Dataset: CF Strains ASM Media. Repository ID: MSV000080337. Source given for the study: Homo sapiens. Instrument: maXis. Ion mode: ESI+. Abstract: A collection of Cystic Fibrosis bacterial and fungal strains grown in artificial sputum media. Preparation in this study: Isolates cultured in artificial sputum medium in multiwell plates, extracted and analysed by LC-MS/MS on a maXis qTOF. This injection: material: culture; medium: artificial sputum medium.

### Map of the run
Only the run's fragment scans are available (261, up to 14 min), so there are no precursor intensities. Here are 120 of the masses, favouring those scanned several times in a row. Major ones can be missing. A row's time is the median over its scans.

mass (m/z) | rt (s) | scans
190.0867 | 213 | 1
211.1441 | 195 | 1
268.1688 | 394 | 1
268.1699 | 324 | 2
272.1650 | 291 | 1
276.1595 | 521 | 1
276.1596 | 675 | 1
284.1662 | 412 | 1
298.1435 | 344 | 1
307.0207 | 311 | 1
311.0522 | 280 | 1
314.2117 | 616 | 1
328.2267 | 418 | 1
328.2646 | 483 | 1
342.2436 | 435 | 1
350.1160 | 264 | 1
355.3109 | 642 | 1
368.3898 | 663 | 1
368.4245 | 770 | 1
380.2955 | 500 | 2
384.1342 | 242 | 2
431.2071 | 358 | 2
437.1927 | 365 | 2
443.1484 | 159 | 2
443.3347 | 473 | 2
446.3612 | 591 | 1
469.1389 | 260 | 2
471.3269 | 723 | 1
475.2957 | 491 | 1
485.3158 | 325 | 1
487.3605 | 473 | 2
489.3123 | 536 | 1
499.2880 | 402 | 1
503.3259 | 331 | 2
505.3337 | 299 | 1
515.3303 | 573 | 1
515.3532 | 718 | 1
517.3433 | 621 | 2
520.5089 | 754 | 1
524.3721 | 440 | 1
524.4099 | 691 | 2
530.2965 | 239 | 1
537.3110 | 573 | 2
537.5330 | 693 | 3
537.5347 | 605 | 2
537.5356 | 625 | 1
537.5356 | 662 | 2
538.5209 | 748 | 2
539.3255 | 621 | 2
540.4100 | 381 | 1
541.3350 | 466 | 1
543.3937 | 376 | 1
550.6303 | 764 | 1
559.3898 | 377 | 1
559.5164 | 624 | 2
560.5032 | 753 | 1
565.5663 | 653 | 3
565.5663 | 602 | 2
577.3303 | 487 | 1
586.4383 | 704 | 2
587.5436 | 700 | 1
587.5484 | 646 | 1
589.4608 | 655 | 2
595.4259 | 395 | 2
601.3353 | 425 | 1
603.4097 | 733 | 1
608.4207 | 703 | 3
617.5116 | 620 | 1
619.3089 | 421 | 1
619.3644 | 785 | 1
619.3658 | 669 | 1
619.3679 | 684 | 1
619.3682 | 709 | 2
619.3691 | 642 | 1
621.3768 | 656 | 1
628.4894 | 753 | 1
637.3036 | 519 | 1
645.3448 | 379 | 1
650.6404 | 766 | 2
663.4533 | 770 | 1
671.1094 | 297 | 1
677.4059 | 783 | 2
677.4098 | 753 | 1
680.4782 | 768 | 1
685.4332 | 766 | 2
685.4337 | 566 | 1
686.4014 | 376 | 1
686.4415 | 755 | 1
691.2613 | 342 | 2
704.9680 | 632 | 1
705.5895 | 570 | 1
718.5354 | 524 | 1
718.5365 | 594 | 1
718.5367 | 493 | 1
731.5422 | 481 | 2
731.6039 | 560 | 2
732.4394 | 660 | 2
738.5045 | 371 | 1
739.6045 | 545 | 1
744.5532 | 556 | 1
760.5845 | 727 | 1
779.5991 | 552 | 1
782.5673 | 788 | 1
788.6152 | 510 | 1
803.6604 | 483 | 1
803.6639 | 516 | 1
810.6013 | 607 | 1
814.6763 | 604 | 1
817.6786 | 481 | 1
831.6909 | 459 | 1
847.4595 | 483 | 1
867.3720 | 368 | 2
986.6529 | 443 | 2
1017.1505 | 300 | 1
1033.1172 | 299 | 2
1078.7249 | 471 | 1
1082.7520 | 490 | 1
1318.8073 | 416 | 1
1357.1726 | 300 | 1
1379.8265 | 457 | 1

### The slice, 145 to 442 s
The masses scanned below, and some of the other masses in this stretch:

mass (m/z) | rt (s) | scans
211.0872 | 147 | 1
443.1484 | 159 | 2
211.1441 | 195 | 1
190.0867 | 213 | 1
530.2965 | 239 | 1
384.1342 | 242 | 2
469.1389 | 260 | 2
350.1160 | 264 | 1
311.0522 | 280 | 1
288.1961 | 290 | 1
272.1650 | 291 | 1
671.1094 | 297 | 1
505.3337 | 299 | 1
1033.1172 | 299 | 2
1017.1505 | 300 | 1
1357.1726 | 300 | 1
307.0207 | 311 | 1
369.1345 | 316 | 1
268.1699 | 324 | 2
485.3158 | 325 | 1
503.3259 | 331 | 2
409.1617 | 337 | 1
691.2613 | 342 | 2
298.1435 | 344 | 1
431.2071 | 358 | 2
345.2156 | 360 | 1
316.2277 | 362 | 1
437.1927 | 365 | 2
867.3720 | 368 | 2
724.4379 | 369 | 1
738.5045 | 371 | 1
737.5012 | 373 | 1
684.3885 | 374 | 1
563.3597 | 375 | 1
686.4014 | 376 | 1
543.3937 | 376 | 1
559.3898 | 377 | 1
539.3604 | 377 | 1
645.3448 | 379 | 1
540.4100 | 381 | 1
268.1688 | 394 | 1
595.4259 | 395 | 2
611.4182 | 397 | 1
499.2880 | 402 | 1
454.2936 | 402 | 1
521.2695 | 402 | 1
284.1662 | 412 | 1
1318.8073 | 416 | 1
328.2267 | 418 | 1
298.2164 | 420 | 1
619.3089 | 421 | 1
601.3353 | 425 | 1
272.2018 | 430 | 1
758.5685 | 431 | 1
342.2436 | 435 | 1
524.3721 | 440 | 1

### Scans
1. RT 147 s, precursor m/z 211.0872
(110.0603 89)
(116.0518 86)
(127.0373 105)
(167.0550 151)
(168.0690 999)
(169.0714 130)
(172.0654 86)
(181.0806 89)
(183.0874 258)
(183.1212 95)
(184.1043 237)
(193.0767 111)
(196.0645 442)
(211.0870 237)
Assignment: Ion C13H11N2O+, likely [M+H]+ of C13H10N2O; structure open.
Annotated peaks: m/z 211.0870 C13H11N2O+ precursor; m/z 193.0767 C13H9N2+
Structure candidates, most likely first: 1-Methoxyphenazine, COc1cccc2nc3ccccc3nc12 as [M+H]+ (4%); C[n+]1c2ccccc2nc2cc(O)ccc21 as [M]+ (4%); Pyocyanin, C[n+]1c2ccccc2nc2c([O-])cccc21 as [M+H]+ (3%); other (89%)

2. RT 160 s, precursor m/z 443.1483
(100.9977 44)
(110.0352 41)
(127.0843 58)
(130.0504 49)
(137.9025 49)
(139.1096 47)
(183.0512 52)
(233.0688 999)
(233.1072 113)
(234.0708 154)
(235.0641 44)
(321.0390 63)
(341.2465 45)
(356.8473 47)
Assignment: [2M+Na]+ of C13H10N2O; best candidate, uncertain: Pyocyanin, C[n+]1c2ccccc2nc2c([O-])cccc21. Another ion of the same compound would help confirm this.
Annotated peaks: m/z 233.1072 C16H13N2+; m/z 233.0688 C13H10N2NaO+; m/z 110.0352 C4H4N3O+

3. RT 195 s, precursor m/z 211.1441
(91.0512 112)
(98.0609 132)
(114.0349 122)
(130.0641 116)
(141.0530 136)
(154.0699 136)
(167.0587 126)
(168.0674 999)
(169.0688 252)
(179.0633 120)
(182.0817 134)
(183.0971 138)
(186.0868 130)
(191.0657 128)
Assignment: Best ion formula, uncertain: C11H19N2O2+. Much of the strong signal is not assigned to this ion.

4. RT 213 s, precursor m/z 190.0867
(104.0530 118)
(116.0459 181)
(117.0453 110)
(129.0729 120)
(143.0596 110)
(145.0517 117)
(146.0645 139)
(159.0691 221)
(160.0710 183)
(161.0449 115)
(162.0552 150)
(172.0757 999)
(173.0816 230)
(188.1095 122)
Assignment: Ion C11H12NO2+, likely [M+H]+ of C11H11NO2; structure open. Much of the strong signal is not assigned to this ion.

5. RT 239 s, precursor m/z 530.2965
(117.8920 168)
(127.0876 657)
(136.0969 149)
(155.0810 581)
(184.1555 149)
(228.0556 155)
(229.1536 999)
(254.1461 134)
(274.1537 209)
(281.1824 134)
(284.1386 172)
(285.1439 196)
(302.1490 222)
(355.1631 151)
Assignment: Best ion formula, uncertain: C27H40N5O6+.
Annotated peaks: m/z 302.1490 C16H20N3O3+; m/z 285.1439 C13H21N2O5+; m/z 284.1386 C16H18N3O2+; m/z 281.1824 C10H25N4O5+; m/z 274.1537 C15H20N3O2+; m/z 254.1461 C7H20N5O5+; m/z 184.1555 C8H18N5+; m/z 155.0810 C7H11N2O2+; m/z 136.0969 C5H14NO3+; m/z 127.0876 C6H11N2O+
Structure candidates for C27H39N5O6 [M+H]+, most likely first: CCC(C)C(NC(=O)C1CCCN1C(=O)C(Cc1ccccc1)NC(=O)C1CCCN1C(=O)CN)C(=O)O (19%); CC(C)CC(NC(=O)C1CCCN1C(=O)C(Cc1ccccc1)NC(=O)C1CCCN1C(=O)CN)C(=O)O (9%); other (72%)

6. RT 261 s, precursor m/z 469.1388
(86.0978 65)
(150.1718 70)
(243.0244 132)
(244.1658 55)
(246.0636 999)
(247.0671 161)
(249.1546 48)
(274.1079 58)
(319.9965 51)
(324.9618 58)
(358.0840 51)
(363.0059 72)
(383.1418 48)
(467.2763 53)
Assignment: [2M+Na]+ of C13H9N3O, probably phenazine-1-carboxamide, NC(=O)c1cccc2nc3ccccc3nc12. Likely class: Diazanaphthalenes. Another ion of the same compound would help confirm this.
Annotated peaks: m/z 246.0636 C13H9N3NaO+

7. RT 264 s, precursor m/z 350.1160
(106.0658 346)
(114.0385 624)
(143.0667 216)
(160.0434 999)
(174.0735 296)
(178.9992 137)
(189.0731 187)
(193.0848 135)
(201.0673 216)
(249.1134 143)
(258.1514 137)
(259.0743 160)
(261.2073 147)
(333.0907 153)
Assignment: Tentatively Ampicillin, CC1(C)SC2C(NC(=O)C(N)c3ccccc3)C(=O)N2C1C(=O)O or a related isomer (C16H19N3O4S, [M+H]+).
Annotated peaks: m/z 333.0907 C16H17N2O4S+; m/z 259.0743 C10H15N2O4S+; m/z 249.1134 C14H17O4+; m/z 201.0673 C11H9N2O2+; m/z 189.0731 C12H13S+; m/z 160.0434 C6H10NO2S+; m/z 114.0385 C5H8NS+; m/z 106.0658 C7H8N+

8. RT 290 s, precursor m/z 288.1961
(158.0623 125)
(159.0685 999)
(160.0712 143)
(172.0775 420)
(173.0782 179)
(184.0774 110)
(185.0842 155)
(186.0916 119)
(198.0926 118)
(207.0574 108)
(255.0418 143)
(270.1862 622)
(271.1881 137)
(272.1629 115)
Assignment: Composition C18H26NO2+; not identified further.
Annotated peaks: m/z 272.1629 C17H22NO2+; m/z 270.1862 C18H24NO+; m/z 186.0916 C12H12NO+

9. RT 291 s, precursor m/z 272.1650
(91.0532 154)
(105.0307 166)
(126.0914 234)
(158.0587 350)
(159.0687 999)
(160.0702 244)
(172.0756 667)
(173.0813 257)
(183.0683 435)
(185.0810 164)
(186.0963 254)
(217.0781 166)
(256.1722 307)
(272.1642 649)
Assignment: Ion C17H22NO2+, likely [M+H]+ of C17H21NO2; structure open.

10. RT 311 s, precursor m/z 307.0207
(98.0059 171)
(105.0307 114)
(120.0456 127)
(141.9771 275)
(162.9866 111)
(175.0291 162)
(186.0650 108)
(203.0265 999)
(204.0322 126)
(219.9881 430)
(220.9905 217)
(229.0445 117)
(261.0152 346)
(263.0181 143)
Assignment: Ion C13H11N2O3S2+, likely [M+H]+ of C13H10N2O3S2; structure open.
Annotated peaks: m/z 261.0152 C12H9N2OS2+; m/z 229.0445 C12H9N2OS+; m/z 219.9881 C10H6NOS2+; m/z 203.0265 C10H7N2OS+; m/z 141.9771 C5H4NS2+; m/z 120.0456 C7H6NO+; m/z 105.0307 C2H5N2O3+; m/z 98.0059 C4H4NS+
Structure candidates for C13H10N2O3S2 [M+H]+, most likely first: O=C(O)C1CSC(c2csc(-c3ccccc3O)n2)=N1 (38%); O=C(O)C1CSC(C=Cc2nc3ccc(O)cc3s2)=N1 (3%); other (59%)

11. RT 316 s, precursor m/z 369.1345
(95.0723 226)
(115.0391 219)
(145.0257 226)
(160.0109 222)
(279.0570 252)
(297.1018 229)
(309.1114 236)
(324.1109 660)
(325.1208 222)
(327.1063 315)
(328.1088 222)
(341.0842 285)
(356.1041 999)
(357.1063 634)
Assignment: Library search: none. No formula scored well. Precursor loses CH3NO to 324.1109, C2H4O2 to 309.1114. By mass alone: 115.0391 C5H7O3+.

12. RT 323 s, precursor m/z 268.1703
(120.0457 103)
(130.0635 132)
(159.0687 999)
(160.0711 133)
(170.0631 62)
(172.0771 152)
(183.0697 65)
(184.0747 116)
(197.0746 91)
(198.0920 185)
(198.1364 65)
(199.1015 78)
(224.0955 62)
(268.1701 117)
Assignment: Ion C18H22NO+, likely [M+H]+ of C18H21NO; structure open.
Annotated peaks: m/z 268.1701 C18H22NO+ precursor; m/z 198.0920 C13H12NO+; m/z 184.0747 C12H10NO+; m/z 172.0771 C11H10NO+; m/z 120.0457 C7H6NO+

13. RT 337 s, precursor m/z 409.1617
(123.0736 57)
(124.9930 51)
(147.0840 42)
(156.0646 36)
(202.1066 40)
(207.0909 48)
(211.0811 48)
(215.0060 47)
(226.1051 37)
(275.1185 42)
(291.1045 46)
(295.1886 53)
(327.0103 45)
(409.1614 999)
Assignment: Best ion formula, uncertain: C22H26NaO6+. This scan alone may not settle the call.

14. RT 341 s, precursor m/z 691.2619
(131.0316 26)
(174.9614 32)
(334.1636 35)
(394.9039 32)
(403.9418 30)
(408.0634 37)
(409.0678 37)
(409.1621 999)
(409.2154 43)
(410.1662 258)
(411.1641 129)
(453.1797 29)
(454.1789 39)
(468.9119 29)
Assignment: Best ion formula, uncertain: C32H44NaO15+. This scan alone may not settle the call.
Annotated peaks: m/z 409.2154 C29H29O2+

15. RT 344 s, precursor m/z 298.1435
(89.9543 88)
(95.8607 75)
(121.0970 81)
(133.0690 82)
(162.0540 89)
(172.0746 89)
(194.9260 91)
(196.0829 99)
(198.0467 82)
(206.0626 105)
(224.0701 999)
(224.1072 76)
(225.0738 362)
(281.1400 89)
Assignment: Ion C18H20NO3+, likely [M+H]+ of C18H19NO3; structure open.
Annotated peaks: m/z 224.1072 C15H14NO+; m/z 224.0701 C14H10NO2+; m/z 172.0746 C11H10NO+; m/z 162.0540 C9H8NO2+

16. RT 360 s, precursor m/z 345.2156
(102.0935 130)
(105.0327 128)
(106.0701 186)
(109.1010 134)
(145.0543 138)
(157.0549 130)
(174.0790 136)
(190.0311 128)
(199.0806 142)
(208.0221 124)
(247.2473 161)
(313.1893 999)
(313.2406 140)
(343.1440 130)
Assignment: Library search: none. No formula scored well. Precursor loses CH4O to 313.1893. By mass alone: 109.1010 C8H13+.

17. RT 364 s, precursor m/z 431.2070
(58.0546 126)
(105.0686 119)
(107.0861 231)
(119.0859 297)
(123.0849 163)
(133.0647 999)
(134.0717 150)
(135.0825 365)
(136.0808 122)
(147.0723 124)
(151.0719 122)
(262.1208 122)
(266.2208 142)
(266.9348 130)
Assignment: Composition C24H31O7+; not identified further.
Annotated peaks: m/z 133.0647 C9H9O+; m/z 119.0859 C9H11+; m/z 107.0861 C8H11+; m/z 105.0686 C8H9+

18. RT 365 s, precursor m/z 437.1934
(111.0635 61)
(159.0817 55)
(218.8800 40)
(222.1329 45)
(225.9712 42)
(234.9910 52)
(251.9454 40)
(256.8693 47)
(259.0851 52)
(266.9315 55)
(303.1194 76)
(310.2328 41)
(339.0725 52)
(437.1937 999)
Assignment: Best ion formula, uncertain: C24H30NaO6+. This scan alone may not settle the call.

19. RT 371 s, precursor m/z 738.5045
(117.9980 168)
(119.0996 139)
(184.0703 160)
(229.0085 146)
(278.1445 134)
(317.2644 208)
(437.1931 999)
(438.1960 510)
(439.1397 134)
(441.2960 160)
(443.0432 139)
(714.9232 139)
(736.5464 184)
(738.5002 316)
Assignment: Best ion formula, uncertain: C41H73NO8P+. This scan alone may not settle the call.

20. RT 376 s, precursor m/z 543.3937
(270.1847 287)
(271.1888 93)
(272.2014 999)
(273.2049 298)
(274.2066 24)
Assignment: Best ion formula, uncertain: C36H51N2O2+.
Annotated peaks: m/z 272.2014 C18H26NO+; m/z 270.1847 C18H24NO+

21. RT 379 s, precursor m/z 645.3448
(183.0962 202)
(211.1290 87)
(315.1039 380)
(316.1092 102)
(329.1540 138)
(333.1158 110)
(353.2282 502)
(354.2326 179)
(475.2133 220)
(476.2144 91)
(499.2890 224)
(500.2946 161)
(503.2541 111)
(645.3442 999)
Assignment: Ion C30H54NaO13+, likely [M+Na]+ of C30H54O13; structure open.
Annotated peaks: m/z 645.3442 C30H54NaO13+ precursor; m/z 499.2890 C24H44NaO9+; m/z 475.2133 C20H36NaO11+; m/z 211.1290 C10H20NaO3+
Structure candidates for C30H54O13 [M+Na]+, most likely first: CCCCCCCC(CC(=O)O)OC(=O)CC(CCCCC)OC1OC(C)C(O)C(O)C1OC1OC(C)C(O)C(O)C1O (39%); CCCCCCCC(CC(=O)OC(CCCCC)CC(=O)O)OC1OC(C)C(O)C(O)C1OC1OC(C)C(O)C(O)C1O (5%); other (56%)

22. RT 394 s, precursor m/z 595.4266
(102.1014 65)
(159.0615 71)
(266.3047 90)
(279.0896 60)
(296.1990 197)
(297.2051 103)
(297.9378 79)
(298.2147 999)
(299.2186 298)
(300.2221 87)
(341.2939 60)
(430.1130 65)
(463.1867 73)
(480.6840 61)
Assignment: Best ion formula, uncertain: C40H55N2O2+.
Annotated peaks: m/z 341.2939 C23H37N2+; m/z 298.2147 C20H28NO+; m/z 296.1990 C20H26NO+; m/z 279.0896 C20H11N2+

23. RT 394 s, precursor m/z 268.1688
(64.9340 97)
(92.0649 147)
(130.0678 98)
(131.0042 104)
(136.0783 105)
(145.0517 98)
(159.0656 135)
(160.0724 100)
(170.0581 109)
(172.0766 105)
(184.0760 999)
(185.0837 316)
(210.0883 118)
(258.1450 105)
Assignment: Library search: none. Candidate ion formulas, none certain: C18H22NO+ 0.38.

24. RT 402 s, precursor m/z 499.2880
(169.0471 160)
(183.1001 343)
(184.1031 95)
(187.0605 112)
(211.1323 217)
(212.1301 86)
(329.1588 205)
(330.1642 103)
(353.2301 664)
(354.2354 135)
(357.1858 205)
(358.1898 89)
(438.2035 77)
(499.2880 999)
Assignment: Tentatively CCCCCCCC(CC(=O)O)OC(=O)CC(CCCCC)OC1OC(C)C(O)C(O)C1O or a related isomer (C24H44O9, [M+Na]+). Likely class: Fatty Acyls.
Annotated peaks: m/z 499.2880 C24H44NaO9+ precursor; m/z 357.1858 C16H30NaO7+; m/z 353.2301 C18H34NaO5+; m/z 187.0605 C8H11O5+; m/z 169.0471 C6H10NaO4+
Structure candidates for C24H44O9 [M+Na]+, most likely first: CCCCCCCC(CC(=O)O)OC(=O)CC(CCCCC)OC1OC(C)C(O)C(O)C1O (14%); CCCCCCCC(CC(=O)OC(CCCCC)CC(=O)O)OC1OC(C)C(O)C(O)C1O (in silico) (5%); other (81%)

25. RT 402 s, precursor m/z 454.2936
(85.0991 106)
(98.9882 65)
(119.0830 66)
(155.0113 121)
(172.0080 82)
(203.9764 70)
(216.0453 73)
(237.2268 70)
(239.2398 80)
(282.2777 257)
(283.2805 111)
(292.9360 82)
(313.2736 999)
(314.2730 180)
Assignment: lysophosphatidylethanolamine; LPE 16:0; C21H44NO7P; [M+H]+.
Annotated peaks: m/z 313.2736 C19H37O3+; m/z 282.2777 C18H36NO+; m/z 155.0113 C3H8O5P+

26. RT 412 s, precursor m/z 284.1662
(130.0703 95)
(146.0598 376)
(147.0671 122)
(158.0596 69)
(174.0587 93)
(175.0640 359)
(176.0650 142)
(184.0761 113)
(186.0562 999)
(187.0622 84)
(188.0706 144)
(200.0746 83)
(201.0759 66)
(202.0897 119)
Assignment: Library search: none. Candidate ion formulas, none certain: C18H22NO2+ 0.48.

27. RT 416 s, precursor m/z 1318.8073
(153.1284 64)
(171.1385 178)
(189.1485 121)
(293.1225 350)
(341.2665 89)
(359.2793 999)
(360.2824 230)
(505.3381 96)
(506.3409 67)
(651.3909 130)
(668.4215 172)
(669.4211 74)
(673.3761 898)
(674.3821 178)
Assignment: Ion C64H120NO26+, likely [2M+NH4]+ of C32H58O13; structure open. Another ion of the same compound would help confirm this.
Annotated peaks: m/z 506.3409 C36H44NO+; m/z 505.3381 C26H49O9+; m/z 359.2793 C20H39O5+; m/z 341.2665 C20H37O4+; m/z 293.1225 C12H21O8+; m/z 189.1485 C10H21O3+; m/z 171.1385 C10H19O2+; m/z 153.1284 C10H17O+

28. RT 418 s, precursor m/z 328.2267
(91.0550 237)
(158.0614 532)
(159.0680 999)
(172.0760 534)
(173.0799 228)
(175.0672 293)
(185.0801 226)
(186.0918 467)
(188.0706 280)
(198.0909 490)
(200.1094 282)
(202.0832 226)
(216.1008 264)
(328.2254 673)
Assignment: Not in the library, but it fragments like a known compound (CCCCCC=CCc1c(C)c(O)c2ccccc2[n+]1[O-]) offset by +42.0470 = +C3H6. So [M+H]+ of C21H29NO2. Treat the relationship as a lead only.
Annotated peaks: m/z 328.2254 C21H30NO2+ precursor; m/z 216.1008 C13H14NO2+; m/z 198.0909 C13H12NO+; m/z 188.0706 C11H10NO2+; m/z 186.0918 C12H12NO+; m/z 172.0760 C11H10NO+; m/z 158.0614 C10H8NO+

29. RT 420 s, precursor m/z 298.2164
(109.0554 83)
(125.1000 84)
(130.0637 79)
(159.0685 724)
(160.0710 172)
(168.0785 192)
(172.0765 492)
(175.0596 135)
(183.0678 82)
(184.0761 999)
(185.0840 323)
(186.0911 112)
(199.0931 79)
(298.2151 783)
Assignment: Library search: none. Candidate ion formulas, none certain: C20H28NO+ 0.71. If right, neutral C20H27NO, [M+H]+. If C20H28NO+: fragment formulas: 186.0911 C12H12NO+, 184.0761 C12H10NO+, 172.0765 C11H10NO+.

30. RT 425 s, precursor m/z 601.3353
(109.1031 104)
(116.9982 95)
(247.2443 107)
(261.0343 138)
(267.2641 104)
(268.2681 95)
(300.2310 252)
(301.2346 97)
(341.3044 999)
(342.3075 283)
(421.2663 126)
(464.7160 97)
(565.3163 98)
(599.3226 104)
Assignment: A weak lead: LPI 18:0, C27H53O12P, [M+H]+.
Annotated peaks: m/z 565.3163 C27H50O10P+; m/z 341.3044 C21H41O3+

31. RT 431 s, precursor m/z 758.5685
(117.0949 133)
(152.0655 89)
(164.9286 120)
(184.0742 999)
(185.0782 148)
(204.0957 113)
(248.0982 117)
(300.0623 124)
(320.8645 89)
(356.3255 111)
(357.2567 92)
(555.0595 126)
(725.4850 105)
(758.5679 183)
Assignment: [M+H]+ of PC 34:2, C42H80NO8P (rule-based lipid annotation).
Annotated peaks: m/z 758.5679 C42H81NO8P+ precursor; m/z 300.0623 C12H15NO6P+

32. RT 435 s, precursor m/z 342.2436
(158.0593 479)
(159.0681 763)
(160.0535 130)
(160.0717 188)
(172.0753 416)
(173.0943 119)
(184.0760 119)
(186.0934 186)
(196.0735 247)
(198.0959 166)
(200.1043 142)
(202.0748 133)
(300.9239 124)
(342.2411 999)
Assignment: Best ion formula, uncertain: C22H32NO2+.

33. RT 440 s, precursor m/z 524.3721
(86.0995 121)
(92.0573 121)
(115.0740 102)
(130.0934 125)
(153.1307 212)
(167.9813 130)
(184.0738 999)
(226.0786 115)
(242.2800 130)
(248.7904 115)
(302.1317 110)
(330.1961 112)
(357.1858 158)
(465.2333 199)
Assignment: Composition C26H55NO7P+; not identified further.

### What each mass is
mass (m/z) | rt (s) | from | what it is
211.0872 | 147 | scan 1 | probably C13H10N2O [M+H]+
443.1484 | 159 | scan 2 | tentatively Pyocyanin, C13H10N2O [2M+Na]+
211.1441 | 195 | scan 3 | tentatively C11H19N2O2+ (the spectrum may be mixed)
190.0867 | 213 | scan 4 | probably C11H11NO2 [M+H]+ (the spectrum may be mixed)
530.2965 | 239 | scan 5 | tentatively C27H40N5O6+
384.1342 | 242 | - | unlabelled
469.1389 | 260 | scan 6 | likely phenazine-1-carboxamide, C13H9N3O [2M+Na]+
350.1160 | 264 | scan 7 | tentatively Ampicillin or an isomer, C16H19N3O4S [M+H]+
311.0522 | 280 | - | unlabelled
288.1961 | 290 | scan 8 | C18H26NO2+
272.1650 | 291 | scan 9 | probably C17H21NO2 [M+H]+
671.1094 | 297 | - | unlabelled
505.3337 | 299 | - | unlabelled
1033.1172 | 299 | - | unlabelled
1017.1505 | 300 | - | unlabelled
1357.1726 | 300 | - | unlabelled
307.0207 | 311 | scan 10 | probably C13H10N2O3S2 [M+H]+
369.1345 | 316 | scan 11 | unlabelled
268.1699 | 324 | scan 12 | probably C18H21NO [M+H]+
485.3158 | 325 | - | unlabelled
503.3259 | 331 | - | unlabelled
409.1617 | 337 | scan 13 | tentatively C22H26NaO6+
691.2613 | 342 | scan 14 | tentatively C32H44NaO15+
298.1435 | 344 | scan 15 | probably C18H19NO3 [M+H]+
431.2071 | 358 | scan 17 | C24H31O7+
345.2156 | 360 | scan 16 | unlabelled
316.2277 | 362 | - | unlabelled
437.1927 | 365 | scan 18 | tentatively C24H30NaO6+
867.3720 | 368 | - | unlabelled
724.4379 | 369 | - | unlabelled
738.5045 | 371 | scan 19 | tentatively C41H73NO8P+
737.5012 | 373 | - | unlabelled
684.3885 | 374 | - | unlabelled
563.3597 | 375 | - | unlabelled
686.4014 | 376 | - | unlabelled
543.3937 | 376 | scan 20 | tentatively C36H51N2O2+
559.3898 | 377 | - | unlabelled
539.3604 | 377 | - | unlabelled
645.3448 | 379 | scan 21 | probably C30H54O13 [M+Na]+
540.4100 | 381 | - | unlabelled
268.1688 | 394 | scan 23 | unlabelled
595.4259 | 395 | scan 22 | tentatively C40H55N2O2+
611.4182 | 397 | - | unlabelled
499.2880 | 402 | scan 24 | tentatively CCCCCCCC(CC(=O)O)OC(=O)CC(CCCCC)OC1OC(C)C(O)C(O)C1O or an isomer, C24H44O9 [M+Na]+
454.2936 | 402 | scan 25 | LPE 16:0, C21H44NO7P [M+H]+
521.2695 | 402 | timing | probably [M+2Na-H]+ of the molecule that gives 499.2880 (C24H44O9)
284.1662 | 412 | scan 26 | unlabelled
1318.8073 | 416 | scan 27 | probably C32H58O13 [2M+NH4]+
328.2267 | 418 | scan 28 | probably C21H29NO2 [M+H]+
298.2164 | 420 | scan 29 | unlabelled
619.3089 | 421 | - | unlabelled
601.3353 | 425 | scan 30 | tentatively LPI 18:0, C27H53O12P [M+H]+
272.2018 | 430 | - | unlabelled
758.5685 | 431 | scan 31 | PC 34:2, C42H80NO8P [M+H]+
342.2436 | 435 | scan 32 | tentatively C22H32NO2+
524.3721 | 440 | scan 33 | probably C26H55NO7P+

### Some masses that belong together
- At 402 s, 2 masses probably come from one molecule, tentatively CCCCCCCC(CC(=O)O)OC(=O)CC(CCCCC)OC1OC(C)C(O)C(O)C1O or an isomer (C24H44O9): 499.2880 [M+Na]+ and 521.2695 [M+2Na-H]+.